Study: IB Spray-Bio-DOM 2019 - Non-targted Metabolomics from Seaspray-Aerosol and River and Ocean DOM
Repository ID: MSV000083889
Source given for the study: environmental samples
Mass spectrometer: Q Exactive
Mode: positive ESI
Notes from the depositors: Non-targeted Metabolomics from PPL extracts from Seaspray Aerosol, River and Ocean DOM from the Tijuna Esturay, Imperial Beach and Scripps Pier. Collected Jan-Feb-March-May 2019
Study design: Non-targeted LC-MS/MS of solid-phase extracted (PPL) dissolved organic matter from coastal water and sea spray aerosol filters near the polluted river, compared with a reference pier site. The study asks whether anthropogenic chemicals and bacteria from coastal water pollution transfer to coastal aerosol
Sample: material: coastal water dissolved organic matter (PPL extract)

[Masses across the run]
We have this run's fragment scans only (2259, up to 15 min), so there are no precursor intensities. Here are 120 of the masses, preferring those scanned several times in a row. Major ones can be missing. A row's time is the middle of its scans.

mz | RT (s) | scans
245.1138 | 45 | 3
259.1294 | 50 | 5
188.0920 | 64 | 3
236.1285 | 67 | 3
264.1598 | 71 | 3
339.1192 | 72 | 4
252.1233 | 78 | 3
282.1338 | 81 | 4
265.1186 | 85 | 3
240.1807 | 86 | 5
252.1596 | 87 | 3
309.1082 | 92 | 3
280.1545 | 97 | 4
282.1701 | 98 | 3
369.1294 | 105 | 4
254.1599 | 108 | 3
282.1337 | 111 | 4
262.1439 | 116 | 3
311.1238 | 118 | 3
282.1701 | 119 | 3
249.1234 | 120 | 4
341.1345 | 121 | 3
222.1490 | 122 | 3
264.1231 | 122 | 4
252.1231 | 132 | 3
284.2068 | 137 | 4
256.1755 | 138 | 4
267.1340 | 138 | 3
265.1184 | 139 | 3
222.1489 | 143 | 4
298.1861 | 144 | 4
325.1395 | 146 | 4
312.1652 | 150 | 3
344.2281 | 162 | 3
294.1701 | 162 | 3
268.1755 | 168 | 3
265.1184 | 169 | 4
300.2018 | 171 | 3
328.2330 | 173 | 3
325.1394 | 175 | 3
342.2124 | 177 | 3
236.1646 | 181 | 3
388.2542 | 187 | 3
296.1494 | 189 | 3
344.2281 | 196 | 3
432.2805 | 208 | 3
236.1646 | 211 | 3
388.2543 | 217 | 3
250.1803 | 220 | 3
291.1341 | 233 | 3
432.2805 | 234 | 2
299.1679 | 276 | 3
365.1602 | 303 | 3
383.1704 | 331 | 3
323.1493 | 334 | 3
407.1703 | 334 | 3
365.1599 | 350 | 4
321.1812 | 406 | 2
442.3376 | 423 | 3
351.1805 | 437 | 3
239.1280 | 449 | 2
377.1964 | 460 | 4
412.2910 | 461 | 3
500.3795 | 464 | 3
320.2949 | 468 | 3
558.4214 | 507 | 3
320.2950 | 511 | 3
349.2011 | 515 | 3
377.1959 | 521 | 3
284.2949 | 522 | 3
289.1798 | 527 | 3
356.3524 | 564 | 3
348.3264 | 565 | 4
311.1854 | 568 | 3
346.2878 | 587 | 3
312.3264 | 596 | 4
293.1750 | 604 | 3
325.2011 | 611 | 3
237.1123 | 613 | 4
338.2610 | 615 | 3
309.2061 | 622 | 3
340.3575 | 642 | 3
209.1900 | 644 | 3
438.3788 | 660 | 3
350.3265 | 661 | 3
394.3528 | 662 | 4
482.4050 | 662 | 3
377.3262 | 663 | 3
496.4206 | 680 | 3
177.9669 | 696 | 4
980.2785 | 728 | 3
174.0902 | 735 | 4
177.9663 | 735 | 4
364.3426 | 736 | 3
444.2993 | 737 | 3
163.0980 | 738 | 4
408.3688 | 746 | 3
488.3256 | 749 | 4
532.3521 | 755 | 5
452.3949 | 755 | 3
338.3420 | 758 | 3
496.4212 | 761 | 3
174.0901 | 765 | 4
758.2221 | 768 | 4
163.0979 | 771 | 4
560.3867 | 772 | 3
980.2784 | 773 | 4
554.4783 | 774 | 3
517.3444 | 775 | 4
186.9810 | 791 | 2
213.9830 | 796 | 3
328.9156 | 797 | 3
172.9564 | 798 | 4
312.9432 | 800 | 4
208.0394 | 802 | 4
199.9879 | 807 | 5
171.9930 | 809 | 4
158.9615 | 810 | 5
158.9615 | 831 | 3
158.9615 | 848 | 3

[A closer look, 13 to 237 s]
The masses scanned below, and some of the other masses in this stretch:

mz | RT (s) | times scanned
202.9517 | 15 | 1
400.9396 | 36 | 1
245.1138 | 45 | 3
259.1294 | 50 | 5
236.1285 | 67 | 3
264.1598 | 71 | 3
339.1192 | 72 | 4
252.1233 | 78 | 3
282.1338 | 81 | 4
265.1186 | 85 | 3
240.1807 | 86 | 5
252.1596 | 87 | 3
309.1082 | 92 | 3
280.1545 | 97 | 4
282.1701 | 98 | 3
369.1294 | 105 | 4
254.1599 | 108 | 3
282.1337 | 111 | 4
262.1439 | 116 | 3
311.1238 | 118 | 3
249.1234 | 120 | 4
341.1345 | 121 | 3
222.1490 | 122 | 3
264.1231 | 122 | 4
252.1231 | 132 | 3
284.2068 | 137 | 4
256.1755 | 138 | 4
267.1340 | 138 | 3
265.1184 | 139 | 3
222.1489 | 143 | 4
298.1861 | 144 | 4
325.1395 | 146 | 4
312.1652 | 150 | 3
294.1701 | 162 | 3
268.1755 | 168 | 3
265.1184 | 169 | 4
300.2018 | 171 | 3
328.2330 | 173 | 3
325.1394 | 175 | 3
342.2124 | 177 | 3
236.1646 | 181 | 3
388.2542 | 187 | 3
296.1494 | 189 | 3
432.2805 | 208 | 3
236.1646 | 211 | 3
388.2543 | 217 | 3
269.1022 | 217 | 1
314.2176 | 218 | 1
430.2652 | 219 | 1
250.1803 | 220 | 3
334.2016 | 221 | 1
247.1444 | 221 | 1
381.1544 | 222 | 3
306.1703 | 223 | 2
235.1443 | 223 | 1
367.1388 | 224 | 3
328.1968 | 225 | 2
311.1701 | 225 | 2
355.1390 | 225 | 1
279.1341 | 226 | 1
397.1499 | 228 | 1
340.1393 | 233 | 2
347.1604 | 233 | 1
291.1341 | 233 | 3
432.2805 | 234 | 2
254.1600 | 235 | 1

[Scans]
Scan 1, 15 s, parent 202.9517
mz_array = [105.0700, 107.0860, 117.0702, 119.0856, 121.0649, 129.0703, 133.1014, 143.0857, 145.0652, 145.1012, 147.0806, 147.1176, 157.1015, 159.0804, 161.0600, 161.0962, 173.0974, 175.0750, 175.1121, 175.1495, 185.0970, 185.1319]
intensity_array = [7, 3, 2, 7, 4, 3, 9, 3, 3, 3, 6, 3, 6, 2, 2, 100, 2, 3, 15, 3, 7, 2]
No confident match or formula.

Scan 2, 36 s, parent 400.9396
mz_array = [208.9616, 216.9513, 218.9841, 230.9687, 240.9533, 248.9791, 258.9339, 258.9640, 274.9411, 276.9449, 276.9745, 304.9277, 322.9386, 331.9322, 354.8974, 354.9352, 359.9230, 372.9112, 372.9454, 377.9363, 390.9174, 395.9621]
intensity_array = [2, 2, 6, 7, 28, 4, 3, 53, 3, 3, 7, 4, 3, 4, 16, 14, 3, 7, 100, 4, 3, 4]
Likely inorganic or metal-containing ion. Estimated probability 0.80.

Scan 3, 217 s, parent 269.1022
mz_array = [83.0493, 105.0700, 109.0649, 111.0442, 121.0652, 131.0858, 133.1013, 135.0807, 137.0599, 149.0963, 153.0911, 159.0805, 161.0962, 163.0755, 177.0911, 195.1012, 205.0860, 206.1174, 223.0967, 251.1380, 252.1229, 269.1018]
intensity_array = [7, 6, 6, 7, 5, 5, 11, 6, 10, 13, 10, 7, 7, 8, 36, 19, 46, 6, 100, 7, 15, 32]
Ion C13H17O6+, likely [M+H]+ of C13H16O6; structure open. Estimated probability 0.88.
Assigned peaks: m/z 83.0493 C5H7O+ (C8H10O5 lost); m/z 105.0700 C8H9+ (C5H8O6 lost); m/z 109.0649 C7H9O+ (C6H8O5 lost); m/z 111.0442 C6H7O2+ (C7H10O4 lost); m/z 121.0652 C8H9O+ (C5H8O5 lost); m/z 131.0858 C10H11+ (C3H6O6 lost); m/z 133.1013 C10H13+ (C3H4O6 lost); m/z 135.0807 C9H11O+ (C4H6O5 lost); m/z 137.0599 C8H9O2+ (C5H8O4 lost); m/z 149.0963 C10H13O+ (C3H4O5 lost); m/z 153.0911 C9H13O2+ (C4H4O4 lost); m/z 159.0805 C11H11O+ (C2H6O5 lost); m/z 161.0962 C11H13O+ (C2H4O5 lost); m/z 163.0755 C10H11O2+ (C3H6O4 lost); m/z 177.0911 C11H13O2+ (C2H4O4 lost); m/z 195.1012 C11H15O3+ (C2H2O3 lost); m/z 205.0860 C12H13O3+ (CH2O2 + H2O lost); m/z 223.0967 C12H15O4+ (CH2O2 lost); m/z 269.1018 C13H17O6+ (precursor)

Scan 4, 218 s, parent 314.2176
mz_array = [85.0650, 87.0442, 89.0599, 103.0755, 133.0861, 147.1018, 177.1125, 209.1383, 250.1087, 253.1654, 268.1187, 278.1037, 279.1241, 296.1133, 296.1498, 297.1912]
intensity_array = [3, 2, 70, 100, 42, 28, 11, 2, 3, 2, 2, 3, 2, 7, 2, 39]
Ion C13H32NO7+, likely [M+NH4]+ of C13H28O7; structure open. Estimated probability 0.99.
Assigned peaks: m/z 89.0599 C4H9O2+; m/z 103.0755 C5H11O2+; m/z 133.0861 C6H13O3+; m/z 147.1018 C7H15O3+; m/z 297.1912 C13H29O7+ (NH3 lost)
Possible structures for C13H28O7 [M+NH4]+ (probability): hexaethylene glycol monomethyl ether, COCCOCCOCCOCCOCCOCCO: 0.46; other: 0.54

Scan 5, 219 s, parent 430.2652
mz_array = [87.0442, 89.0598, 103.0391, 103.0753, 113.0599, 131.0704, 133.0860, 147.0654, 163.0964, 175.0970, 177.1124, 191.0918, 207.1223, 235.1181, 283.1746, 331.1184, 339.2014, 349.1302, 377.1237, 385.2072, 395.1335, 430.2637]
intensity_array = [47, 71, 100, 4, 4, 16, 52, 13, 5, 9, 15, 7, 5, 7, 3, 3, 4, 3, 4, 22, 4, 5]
Ion C18H40NO10+, likely [M+NH4]+ of C18H36O10; structure open. Estimated probability 0.92.
Assigned peaks: m/z 87.0442 C4H7O2+; m/z 89.0598 C4H9O2+; m/z 103.0391 C4H7O3+; m/z 103.0753 C5H11O2+; m/z 131.0704 C6H11O3+; m/z 133.0860 C6H13O3+; m/z 147.0654 C6H11O4+; m/z 163.0964 C7H15O4+; m/z 175.0970 C8H15O4+; m/z 177.1124 C8H17O4+; m/z 191.0918 C8H15O5+; m/z 207.1223 C9H19O5+; m/z 235.1181 C10H19O6+; m/z 339.2014 C15H31O8+ (C3H9NO2 lost); m/z 385.2072 C16H33O10+ (C2H7N lost); m/z 430.2637 C18H40NO10+ (precursor)

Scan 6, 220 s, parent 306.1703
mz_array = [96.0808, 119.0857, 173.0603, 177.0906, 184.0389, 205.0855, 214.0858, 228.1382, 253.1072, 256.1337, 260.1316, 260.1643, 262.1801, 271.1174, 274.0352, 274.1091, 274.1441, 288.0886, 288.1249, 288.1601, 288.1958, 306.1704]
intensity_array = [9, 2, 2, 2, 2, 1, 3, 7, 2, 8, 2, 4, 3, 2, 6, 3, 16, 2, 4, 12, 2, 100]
Ion C17H24NO4+, likely [M+H]+ of C17H23NO4; structure open. Estimated probability 0.87.
Assigned peaks: m/z 96.0808 C6H10N+; m/z 119.0857 C9H11+ (C8H13NO4 lost); m/z 173.0603 C11H9O2+ (C6H15NO2 lost); m/z 177.0906 C11H13O2+ (C6H11NO2 lost); m/z 205.0855 C12H13O3+ (C5H11NO lost); m/z 228.1382 C15H18NO+ (C2H6O3 lost); m/z 256.1337 C16H18NO2+; m/z 260.1643 C16H22NO2+ (CH2O2 lost); m/z 262.1801 C16H24NO2+ (CO2 lost); m/z 274.1441 C16H20NO3+ (CH4O lost); m/z 288.1601 C17H22NO3+ (H2O lost); m/z 306.1704 C17H24NO4+ (precursor)

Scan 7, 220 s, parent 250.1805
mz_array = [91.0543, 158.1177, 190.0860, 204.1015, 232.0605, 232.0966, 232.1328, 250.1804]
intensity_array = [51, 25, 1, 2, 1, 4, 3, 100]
Ion C15H24NO2+, likely [M]+ of C15H24NO2; structure open. Estimated probability 0.90.
Assigned peaks: m/z 91.0543 C7H7+ (C8H17NO2 lost); m/z 158.1177 C8H16NO2+ (C7H8 lost); m/z 250.1804 C15H24NO2+ (precursor)
Possible structures (probability): C[N+](C)(CCCCCC(=O)O)Cc1ccccc1 as [M]+ (in silico): 0.21; 8-(benzylamino)octanoic acid, O=C(O)CCCCCCCNCc1ccccc1 as [M+H]+: 0.03; other: 0.76

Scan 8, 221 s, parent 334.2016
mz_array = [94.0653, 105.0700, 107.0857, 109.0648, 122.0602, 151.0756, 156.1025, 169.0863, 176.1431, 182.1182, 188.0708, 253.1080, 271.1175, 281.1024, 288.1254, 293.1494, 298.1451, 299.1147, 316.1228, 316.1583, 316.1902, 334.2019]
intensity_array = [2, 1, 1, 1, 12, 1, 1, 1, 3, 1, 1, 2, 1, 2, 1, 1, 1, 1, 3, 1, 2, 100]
Tentative composition C19H28NO4+. Estimated probability 0.75.
Assigned peaks: m/z 94.0653 C6H8N+; m/z 105.0700 C8H9+; m/z 107.0857 C8H11+; m/z 109.0648 C7H9O+; m/z 122.0602 C7H8NO+; m/z 151.0756 C9H11O2+ (C10H17NO2 lost); m/z 156.1025 C8H14NO2+ (C11H14O2 lost); m/z 169.0863 C9H13O3+ (C10H15NO lost); m/z 176.1431 C12H18N+ (C7H10O4 lost); m/z 182.1182 C10H16NO2+ (C9H12O2 lost); m/z 188.0708 C11H10NO2+ (C8H18O2 lost); m/z 316.1902 C19H26NO3+ (H2O lost); m/z 334.2019 C19H28NO4+ (precursor)

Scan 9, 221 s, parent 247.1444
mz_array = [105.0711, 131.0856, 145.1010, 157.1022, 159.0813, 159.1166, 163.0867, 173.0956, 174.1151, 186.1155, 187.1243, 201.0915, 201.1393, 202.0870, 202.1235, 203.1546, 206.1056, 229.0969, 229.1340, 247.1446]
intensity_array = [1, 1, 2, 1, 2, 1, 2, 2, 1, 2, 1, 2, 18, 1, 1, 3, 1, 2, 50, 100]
Composition C14H19N2O2+; not identified further. Estimated probability 1.00.
Assigned peaks: m/z 201.1393 C13H17N2+ (CH2O2 lost); m/z 203.1546 C13H19N2+ (CO2 lost); m/z 229.1340 C14H17N2O+ (H2O lost); m/z 247.1446 C14H19N2O2+ (precursor)

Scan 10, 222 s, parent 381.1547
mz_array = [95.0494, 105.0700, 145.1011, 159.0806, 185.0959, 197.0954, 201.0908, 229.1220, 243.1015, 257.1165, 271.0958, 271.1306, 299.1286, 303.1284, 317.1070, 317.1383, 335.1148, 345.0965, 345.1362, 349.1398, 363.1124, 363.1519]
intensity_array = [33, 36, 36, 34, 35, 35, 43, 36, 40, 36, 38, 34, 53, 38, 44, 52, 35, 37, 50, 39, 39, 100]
Tentative composition C19H25O8+. Estimated probability 0.81.
Assigned peaks: m/z 95.0494 C6H7O+; m/z 105.0700 C8H9+; m/z 145.1011 C11H13+; m/z 159.0806 C11H11O+; m/z 185.0959 C13H13O+ (C6H12O7 lost); m/z 197.0954 C14H13O+ (C5H12O7 lost); m/z 201.0908 C13H13O2+ (C6H12O6 lost); m/z 229.1220 C15H17O2+ (C4H8O6 lost); m/z 243.1015 C15H15O3+ (C4H10O5 lost); m/z 257.1165 C16H17O3+ (C3H8O5 lost); m/z 271.0958 C16H15O4+; m/z 299.1286 C18H19O4+; m/z 317.1383 C18H21O5+ (CH2O2 + H2O lost)
Possible structures for C19H24O8 [M+H]+ (probability): 3,15-Diacetyldeoxynivalenol, CC(=O)OCC12C(C=C(C)C(=O)C1O)OC1C(OC(C)=O)CC2(C)C12CO2: 0.31; CC12OCC34C(CC5C=CC(=O)C(O)C5(C)C3C(O)C1O)OC(=O)C(O)C24: 0.04; other: 0.65

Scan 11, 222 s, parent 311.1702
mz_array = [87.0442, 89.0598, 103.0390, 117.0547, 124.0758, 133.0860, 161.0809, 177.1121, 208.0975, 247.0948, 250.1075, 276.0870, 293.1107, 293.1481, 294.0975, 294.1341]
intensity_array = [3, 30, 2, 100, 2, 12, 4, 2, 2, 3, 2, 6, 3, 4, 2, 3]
[M+H]+ of C13H26O8; a weak lead is COC(=O)COCCOCCOCCOCCOCCO or something close to it. Estimated probability 0.51.
Assigned peaks: m/z 89.0598 C4H9O2+; m/z 117.0547 C5H9O3+ (C8H18O5 lost); m/z 133.0860 C6H13O3+ (C7H14O5 lost)
Possible structures for C13H26O8 [M+H]+ (probability): COC(=O)COCCOCCOCCOCCOCCO: 0.21; other: 0.79

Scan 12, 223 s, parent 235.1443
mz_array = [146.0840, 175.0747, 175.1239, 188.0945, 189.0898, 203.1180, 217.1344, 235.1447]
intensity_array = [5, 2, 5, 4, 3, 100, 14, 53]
Ion C13H19N2O2+, likely [M+H]+ of C13H18N2O2; structure open. Estimated probability 0.73.
Assigned peaks: m/z 175.1239 C11H15N2+ (C2H4O2 lost); m/z 203.1180 C12H15N2O+ (CH4O lost); m/z 217.1344 C13H17N2O+ (H2O lost); m/z 235.1447 C13H19N2O2+ (precursor)

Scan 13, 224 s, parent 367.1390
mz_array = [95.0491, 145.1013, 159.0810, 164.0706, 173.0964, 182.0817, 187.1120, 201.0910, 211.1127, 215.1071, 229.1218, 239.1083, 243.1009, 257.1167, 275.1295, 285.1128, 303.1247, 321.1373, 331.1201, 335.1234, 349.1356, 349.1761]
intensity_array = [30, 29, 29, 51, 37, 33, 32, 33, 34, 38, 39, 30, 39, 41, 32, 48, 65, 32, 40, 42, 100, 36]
Ion C18H23O8+, likely [M+H]+ of C18H22O8; structure open. This scan alone may not settle the call. Estimated probability 0.84.
Assigned peaks: m/z 95.0491 C6H7O+; m/z 145.1013 C11H13+; m/z 159.0810 C11H11O+; m/z 173.0964 C12H13O+ (C6H10O7 lost); m/z 187.1120 C13H15O+ (C5H8O7 lost); m/z 201.0910 C13H13O2+ (C5H10O6 lost); m/z 211.1127 C15H15O+ (C3H8O7 lost); m/z 215.1071 C14H15O2+ (C4H8O6 lost); m/z 229.1218 C15H17O2+ (C3H6O6 lost); m/z 243.1009 C15H15O3+ (C3H8O5 lost); m/z 257.1167 C16H17O3+ (C2H6O5 lost); m/z 285.1128 C17H17O4+

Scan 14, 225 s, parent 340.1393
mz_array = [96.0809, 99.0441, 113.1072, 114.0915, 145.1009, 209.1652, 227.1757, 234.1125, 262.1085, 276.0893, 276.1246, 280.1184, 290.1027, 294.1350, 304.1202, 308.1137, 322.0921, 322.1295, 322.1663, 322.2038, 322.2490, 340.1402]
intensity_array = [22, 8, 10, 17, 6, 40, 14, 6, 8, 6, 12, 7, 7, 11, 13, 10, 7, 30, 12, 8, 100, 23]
Composition C16H22NO7+; not identified further. This scan alone may not settle the call.

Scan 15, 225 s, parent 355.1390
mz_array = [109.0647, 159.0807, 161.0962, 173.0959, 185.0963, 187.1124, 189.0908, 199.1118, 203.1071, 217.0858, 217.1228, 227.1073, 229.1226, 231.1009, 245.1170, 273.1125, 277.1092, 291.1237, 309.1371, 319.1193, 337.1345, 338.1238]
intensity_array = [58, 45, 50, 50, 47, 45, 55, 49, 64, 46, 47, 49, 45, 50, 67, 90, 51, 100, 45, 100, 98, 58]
Ion C17H23O8+, likely [M+H]+ of C17H22O8; structure open. Estimated probability 0.94.
Assigned peaks: m/z 109.0647 C7H9O+; m/z 159.0807 C11H11O+ (C6H12O7 lost); m/z 161.0962 C11H13O+ (C6H10O7 lost); m/z 173.0959 C12H13O+ (C5H10O7 lost); m/z 185.0963 C13H13O+ (C4H10O7 lost); m/z 187.1124 C13H15O+ (C4H8O7 lost); m/z 189.0908 C12H13O2+ (C5H10O6 lost); m/z 199.1118 C14H15O+ (C3H8O7 lost); m/z 203.1071 C13H15O2+ (C4H8O6 lost); m/z 217.0858 C13H13O3+ (C4H10O5 lost); m/z 217.1228 C14H17O2+ (C3H6O6 lost); m/z 227.1073 C15H15O2+; m/z 229.1226 C15H17O2+ (C2H6O6 lost); m/z 231.1009 C14H15O3+ (C3H8O5 lost); m/z 245.1170 C15H17O3+ (C2H6O5 lost); m/z 273.1125 C16H17O4+; m/z 291.1237 C16H19O5+ (CH2O2 + H2O lost)

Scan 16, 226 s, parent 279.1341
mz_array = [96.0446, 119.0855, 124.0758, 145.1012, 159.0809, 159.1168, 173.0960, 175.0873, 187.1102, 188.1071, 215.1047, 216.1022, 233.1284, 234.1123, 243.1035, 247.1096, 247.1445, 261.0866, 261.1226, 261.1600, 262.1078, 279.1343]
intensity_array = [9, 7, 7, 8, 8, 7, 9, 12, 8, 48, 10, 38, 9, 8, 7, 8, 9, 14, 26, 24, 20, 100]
Tentative composition C14H19N2O4+. Estimated probability 0.90.
Assigned peaks: m/z 96.0446 C5H6NO+ (C9H13NO3 lost); m/z 119.0855 C9H11+ (C5H8N2O4 lost); m/z 124.0758 C7H10NO+ (C7H9NO3 lost); m/z 145.1012 C11H13+ (C3H6N2O4 lost); m/z 159.0809 C11H11O+ (C3H8N2O3 lost); m/z 159.1168 C12H15+ (C2H4N2O4 lost); m/z 173.0960 C12H13O+ (C2H6N2O3 lost); m/z 175.0873 C10H11N2O+ (C4H8O3 lost); m/z 188.1071 C12H14NO+ (C2H5NO3 lost); m/z 216.1022 C13H14NO2+ (CH5NO2 lost); m/z 233.1284 C13H17N2O2+ (CH2O2 lost); m/z 234.1123 C13H16NO3+ (CH3NO lost); m/z 262.1078 C14H16NO4+ (NH3 lost); m/z 279.1343 C14H19N2O4+ (precursor)

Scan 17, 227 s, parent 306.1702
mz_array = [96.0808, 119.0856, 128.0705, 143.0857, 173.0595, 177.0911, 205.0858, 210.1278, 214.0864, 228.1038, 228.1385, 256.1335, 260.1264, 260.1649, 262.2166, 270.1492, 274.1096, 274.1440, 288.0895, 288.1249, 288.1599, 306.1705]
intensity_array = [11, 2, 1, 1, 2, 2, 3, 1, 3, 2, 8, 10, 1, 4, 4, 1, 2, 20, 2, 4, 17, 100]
Ion C17H24NO4+, likely [M+H]+ of C17H23NO4; structure open. Estimated probability 0.88.
Assigned peaks: m/z 96.0808 C6H10N+; m/z 119.0856 C9H11+ (C8H13NO4 lost); m/z 128.0705 C6H10NO2+ (C11H14O2 lost); m/z 143.0857 C11H11+ (C6H13NO4 lost); m/z 173.0595 C11H9O2+ (C6H15NO2 lost); m/z 177.0911 C11H13O2+ (C6H11NO2 lost); m/z 205.0858 C12H13O3+ (C5H11NO lost); m/z 210.1278 C15H16N+; m/z 228.1385 C15H18NO+ (C2H6O3 lost); m/z 256.1335 C16H18NO2+; m/z 260.1649 C16H22NO2+ (CH2O2 lost); m/z 270.1492 C17H20NO2+ (2 H2O lost); m/z 274.1440 C16H20NO3+ (CH4O lost); m/z 288.1599 C17H22NO3+ (H2O lost); m/z 306.1705 C17H24NO4+ (precursor)

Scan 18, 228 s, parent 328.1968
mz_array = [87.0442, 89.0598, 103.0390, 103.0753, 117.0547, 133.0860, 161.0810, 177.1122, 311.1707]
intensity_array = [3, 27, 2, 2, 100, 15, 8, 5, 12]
Appears at about the same time as scan 11, and the two masses fit one molecule, C13H26O8, as [M+H]+ there and [M+NH4]+ here. Likely COC(=O)COCCOCCOCCOCCOCCO (C13H26O8, [M+NH4]+). Estimated probability 0.73. Likely class: Carboxylic acids and derivatives.
Assigned peaks: m/z 89.0598 C4H9O2+; m/z 117.0547 C5H9O3+; m/z 133.0860 C6H13O3+ (C7H17NO5 lost); m/z 161.0810 C7H13O4+; m/z 177.1122 C8H17O4+ (C5H13NO4 lost); m/z 311.1707 C13H27O8+ (NH3 lost)
Possible structures for C13H26O8 [M+NH4]+ (probability): COC(=O)COCCOCCOCCOCCOCCO: 0.73; other: 0.27

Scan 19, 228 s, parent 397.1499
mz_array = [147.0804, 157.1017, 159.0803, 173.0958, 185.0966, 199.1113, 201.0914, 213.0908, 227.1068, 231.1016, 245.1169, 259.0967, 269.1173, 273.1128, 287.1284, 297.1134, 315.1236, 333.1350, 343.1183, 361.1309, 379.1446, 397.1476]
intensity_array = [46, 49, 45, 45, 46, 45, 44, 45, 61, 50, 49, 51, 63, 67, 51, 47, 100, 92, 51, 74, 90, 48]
Ion C19H25O9+, likely [M+H]+ of C19H24O9; structure open. Estimated probability 0.94.
Assigned peaks: m/z 147.0804 C10H11O+; m/z 157.1017 C12H13+; m/z 159.0803 C11H11O+; m/z 173.0958 C12H13O+; m/z 185.0966 C13H13O+; m/z 199.1113 C14H15O+ (C5H10O8 lost); m/z 201.0914 C13H13O2+ (C6H12O7 lost); m/z 213.0908 C14H13O2+ (C5H12O7 lost); m/z 227.1068 C15H15O2+ (C4H10O7 lost); m/z 231.1016 C14H15O3+ (C5H10O6 lost); m/z 245.1169 C15H17O3+ (C4H8O6 lost); m/z 259.0967 C15H15O4+ (C4H10O5 lost); m/z 269.1173 C17H17O3+; m/z 273.1128 C16H17O4+ (C3H8O5 lost); m/z 287.1284 C17H19O4+ (C2H6O5 lost); m/z 315.1236 C18H19O5+; m/z 343.1183 C19H19O6+ (3 H2O lost); m/z 397.1476 C19H25O9+ (precursor)

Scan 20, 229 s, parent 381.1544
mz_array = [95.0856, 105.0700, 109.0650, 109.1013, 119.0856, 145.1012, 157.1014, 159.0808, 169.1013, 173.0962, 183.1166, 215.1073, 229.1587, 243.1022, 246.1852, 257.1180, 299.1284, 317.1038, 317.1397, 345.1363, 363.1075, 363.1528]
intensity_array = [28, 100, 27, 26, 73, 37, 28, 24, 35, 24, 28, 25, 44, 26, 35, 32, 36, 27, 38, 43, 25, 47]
Ion C19H25O8+, likely [M+H]+ of C19H24O8; structure open. Estimated probability 0.96.
Assigned peaks: m/z 95.0856 C7H11+; m/z 105.0700 C8H9+; m/z 109.0650 C7H9O+; m/z 109.1013 C8H13+; m/z 119.0856 C9H11+; m/z 145.1012 C11H13+; m/z 157.1014 C12H13+; m/z 159.0808 C11H11O+; m/z 169.1013 C13H13+; m/z 173.0962 C12H13O+; m/z 183.1166 C14H15+ (C5H10O8 lost); m/z 215.1073 C14H15O2+ (C5H10O6 lost); m/z 229.1587 C16H21O+ (C3H4O7 lost); m/z 243.1022 C15H15O3+ (C4H10O5 lost); m/z 257.1180 C16H17O3+ (C3H8O5 lost); m/z 299.1284 C18H19O4+

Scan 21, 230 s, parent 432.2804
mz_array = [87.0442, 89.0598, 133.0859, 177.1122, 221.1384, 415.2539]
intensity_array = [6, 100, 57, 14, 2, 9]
Likely Nonaethylene glycol, OCCOCCOCCOCCOCCOCCOCCOCCOCCO (C18H38O10, [M+NH4]+). Estimated probability 0.72. Likely class: Organooxygen compounds.
Assigned peaks: m/z 87.0442 C4H7O2+; m/z 89.0598 C4H9O2+; m/z 133.0859 C6H13O3+; m/z 177.1122 C8H17O4+; m/z 415.2539 C18H39O10+ (NH3 lost)
Possible structures for C18H38O10 [M+NH4]+ (probability): Nonaethylene glycol, OCCOCCOCCOCCOCCOCCOCCOCCOCCO: 0.72; other: 0.28

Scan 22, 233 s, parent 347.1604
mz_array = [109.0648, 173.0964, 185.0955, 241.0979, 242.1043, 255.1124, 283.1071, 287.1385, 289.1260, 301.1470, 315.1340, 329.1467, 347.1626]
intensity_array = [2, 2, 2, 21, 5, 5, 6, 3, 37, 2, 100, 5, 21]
Ion C18H23N2O5+, likely [M+H]+ of C18H22N2O5; structure open. Estimated probability 0.91.
Assigned peaks: m/z 241.0979 C14H13N2O2+ (C4H10O3 lost); m/z 255.1124 C15H15N2O2+ (C3H8O3 lost); m/z 283.1071 C16H15N2O3+; m/z 315.1340 C17H19N2O4+ (CH4O lost); m/z 347.1626 C18H23N2O5+ (precursor)

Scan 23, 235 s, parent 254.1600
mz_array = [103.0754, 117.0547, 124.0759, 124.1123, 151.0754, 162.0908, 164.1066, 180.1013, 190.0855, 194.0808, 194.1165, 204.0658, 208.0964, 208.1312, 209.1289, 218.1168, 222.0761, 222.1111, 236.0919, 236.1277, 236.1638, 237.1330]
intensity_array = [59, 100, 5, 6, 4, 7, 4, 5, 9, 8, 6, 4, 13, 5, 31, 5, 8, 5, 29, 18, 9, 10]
Ion C10H24NO6+, likely [M+NH4]+ of C10H20O6; structure open. Estimated probability 0.98. Likely class: Carboxylic acids and derivatives.
Assigned peaks: m/z 103.0754 C5H11O2+ (C5H13NO4 lost); m/z 117.0547 C5H9O3+; m/z 151.0754 C9H11O2+; m/z 164.1066 C10H14NO+; m/z 237.1330 C10H21O6+ (NH3 lost)
Possible structures for C10H20O6 [M+NH4]+ (probability): methyl 2-[2-[2-(2-methoxyethoxy)ethoxy]ethoxy]acetate, COCCOCCOCCOCC(=O)OC: 0.18; 2-[2-(2-methoxyethoxy)ethoxy]ethyl 2-methoxyacetate, COCCOCCOCCOC(=O)COC: 0.08; other: 0.74

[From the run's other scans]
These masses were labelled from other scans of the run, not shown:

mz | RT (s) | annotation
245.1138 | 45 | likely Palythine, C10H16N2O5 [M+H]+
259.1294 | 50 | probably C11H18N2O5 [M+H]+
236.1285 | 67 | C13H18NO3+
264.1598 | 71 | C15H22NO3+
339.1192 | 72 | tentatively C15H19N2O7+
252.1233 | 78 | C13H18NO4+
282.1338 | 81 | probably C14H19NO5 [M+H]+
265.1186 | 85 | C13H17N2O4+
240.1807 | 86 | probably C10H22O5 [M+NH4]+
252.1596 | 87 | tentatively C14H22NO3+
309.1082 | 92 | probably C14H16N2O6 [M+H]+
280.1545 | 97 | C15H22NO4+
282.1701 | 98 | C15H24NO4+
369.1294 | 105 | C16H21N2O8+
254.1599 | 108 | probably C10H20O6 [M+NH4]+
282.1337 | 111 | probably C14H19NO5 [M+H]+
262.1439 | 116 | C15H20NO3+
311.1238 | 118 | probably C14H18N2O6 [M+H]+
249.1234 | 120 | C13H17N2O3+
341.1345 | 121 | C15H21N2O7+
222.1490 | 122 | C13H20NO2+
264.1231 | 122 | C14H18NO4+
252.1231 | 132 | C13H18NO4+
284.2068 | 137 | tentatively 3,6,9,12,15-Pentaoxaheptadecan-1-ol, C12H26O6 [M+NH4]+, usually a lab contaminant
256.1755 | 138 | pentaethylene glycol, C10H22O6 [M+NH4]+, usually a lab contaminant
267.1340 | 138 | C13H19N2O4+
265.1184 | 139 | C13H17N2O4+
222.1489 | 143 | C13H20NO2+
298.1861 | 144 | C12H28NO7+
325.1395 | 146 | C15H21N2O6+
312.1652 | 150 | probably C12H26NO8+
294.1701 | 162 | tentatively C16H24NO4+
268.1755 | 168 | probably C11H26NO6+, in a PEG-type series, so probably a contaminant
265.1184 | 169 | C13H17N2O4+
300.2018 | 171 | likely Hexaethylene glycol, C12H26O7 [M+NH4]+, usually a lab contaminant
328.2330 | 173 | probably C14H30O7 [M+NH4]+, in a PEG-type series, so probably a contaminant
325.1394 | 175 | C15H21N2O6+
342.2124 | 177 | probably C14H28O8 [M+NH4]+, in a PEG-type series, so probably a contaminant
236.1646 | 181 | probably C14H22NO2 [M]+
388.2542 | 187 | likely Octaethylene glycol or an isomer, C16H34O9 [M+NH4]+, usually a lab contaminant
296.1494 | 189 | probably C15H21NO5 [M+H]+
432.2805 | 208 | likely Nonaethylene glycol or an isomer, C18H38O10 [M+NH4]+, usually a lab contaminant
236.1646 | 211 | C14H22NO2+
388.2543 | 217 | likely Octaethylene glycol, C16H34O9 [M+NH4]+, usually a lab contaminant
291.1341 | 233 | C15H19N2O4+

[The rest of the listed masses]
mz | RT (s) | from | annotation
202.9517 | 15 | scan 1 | unlabelled
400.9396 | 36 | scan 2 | probably an inorganic or metal-containing ion
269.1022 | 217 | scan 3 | probably C13H16O6 [M+H]+
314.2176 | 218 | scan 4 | probably C13H28O7 [M+NH4]+
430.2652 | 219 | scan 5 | probably C18H36O10 [M+NH4]+, in a PEG-type series, so probably a contaminant
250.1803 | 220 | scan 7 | probably C15H24NO2 [M]+
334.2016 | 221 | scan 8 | tentatively C19H28NO4+
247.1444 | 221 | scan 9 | C14H19N2O2+
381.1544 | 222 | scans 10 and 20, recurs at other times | probably C19H24O8 [M+H]+ (perhaps background, or a peak's tail)
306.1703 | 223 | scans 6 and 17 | probably C17H23NO4 [M+H]+
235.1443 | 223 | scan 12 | probably C13H18N2O2 [M+H]+
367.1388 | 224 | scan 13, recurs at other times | probably C18H22O8 [M+H]+ (perhaps background, or a peak's tail)
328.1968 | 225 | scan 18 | likely COC(=O)COCCOCCOCCOCCOCCO, C13H26O8 [M+NH4]+, usually a lab contaminant
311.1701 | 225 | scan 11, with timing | probably [M+H]+ of the molecule that gives 328.1968 (likely COC(=O)COCCOCCOCCOCCOCCO), usually a lab contaminant
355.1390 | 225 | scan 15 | probably C17H22O8 [M+H]+
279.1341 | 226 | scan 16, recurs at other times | tentatively C14H19N2O4+ (perhaps background, or a peak's tail)
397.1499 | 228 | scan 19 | probably C19H24O9 [M+H]+
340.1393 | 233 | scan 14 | probably C16H22NO7+
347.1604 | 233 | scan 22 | probably C18H22N2O5 [M+H]+
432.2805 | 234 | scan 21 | likely Nonaethylene glycol, C18H38O10 [M+NH4]+, usually a lab contaminant
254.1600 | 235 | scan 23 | probably C10H20O6 [M+NH4]+

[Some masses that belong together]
- At 225 s, 2 masses probably come from one molecule, likely COC(=O)COCCOCCOCCOCCOCCO (C13H26O8), usually a lab contaminant: 328.1968 [M+NH4]+ and 311.1701 [M+H]+.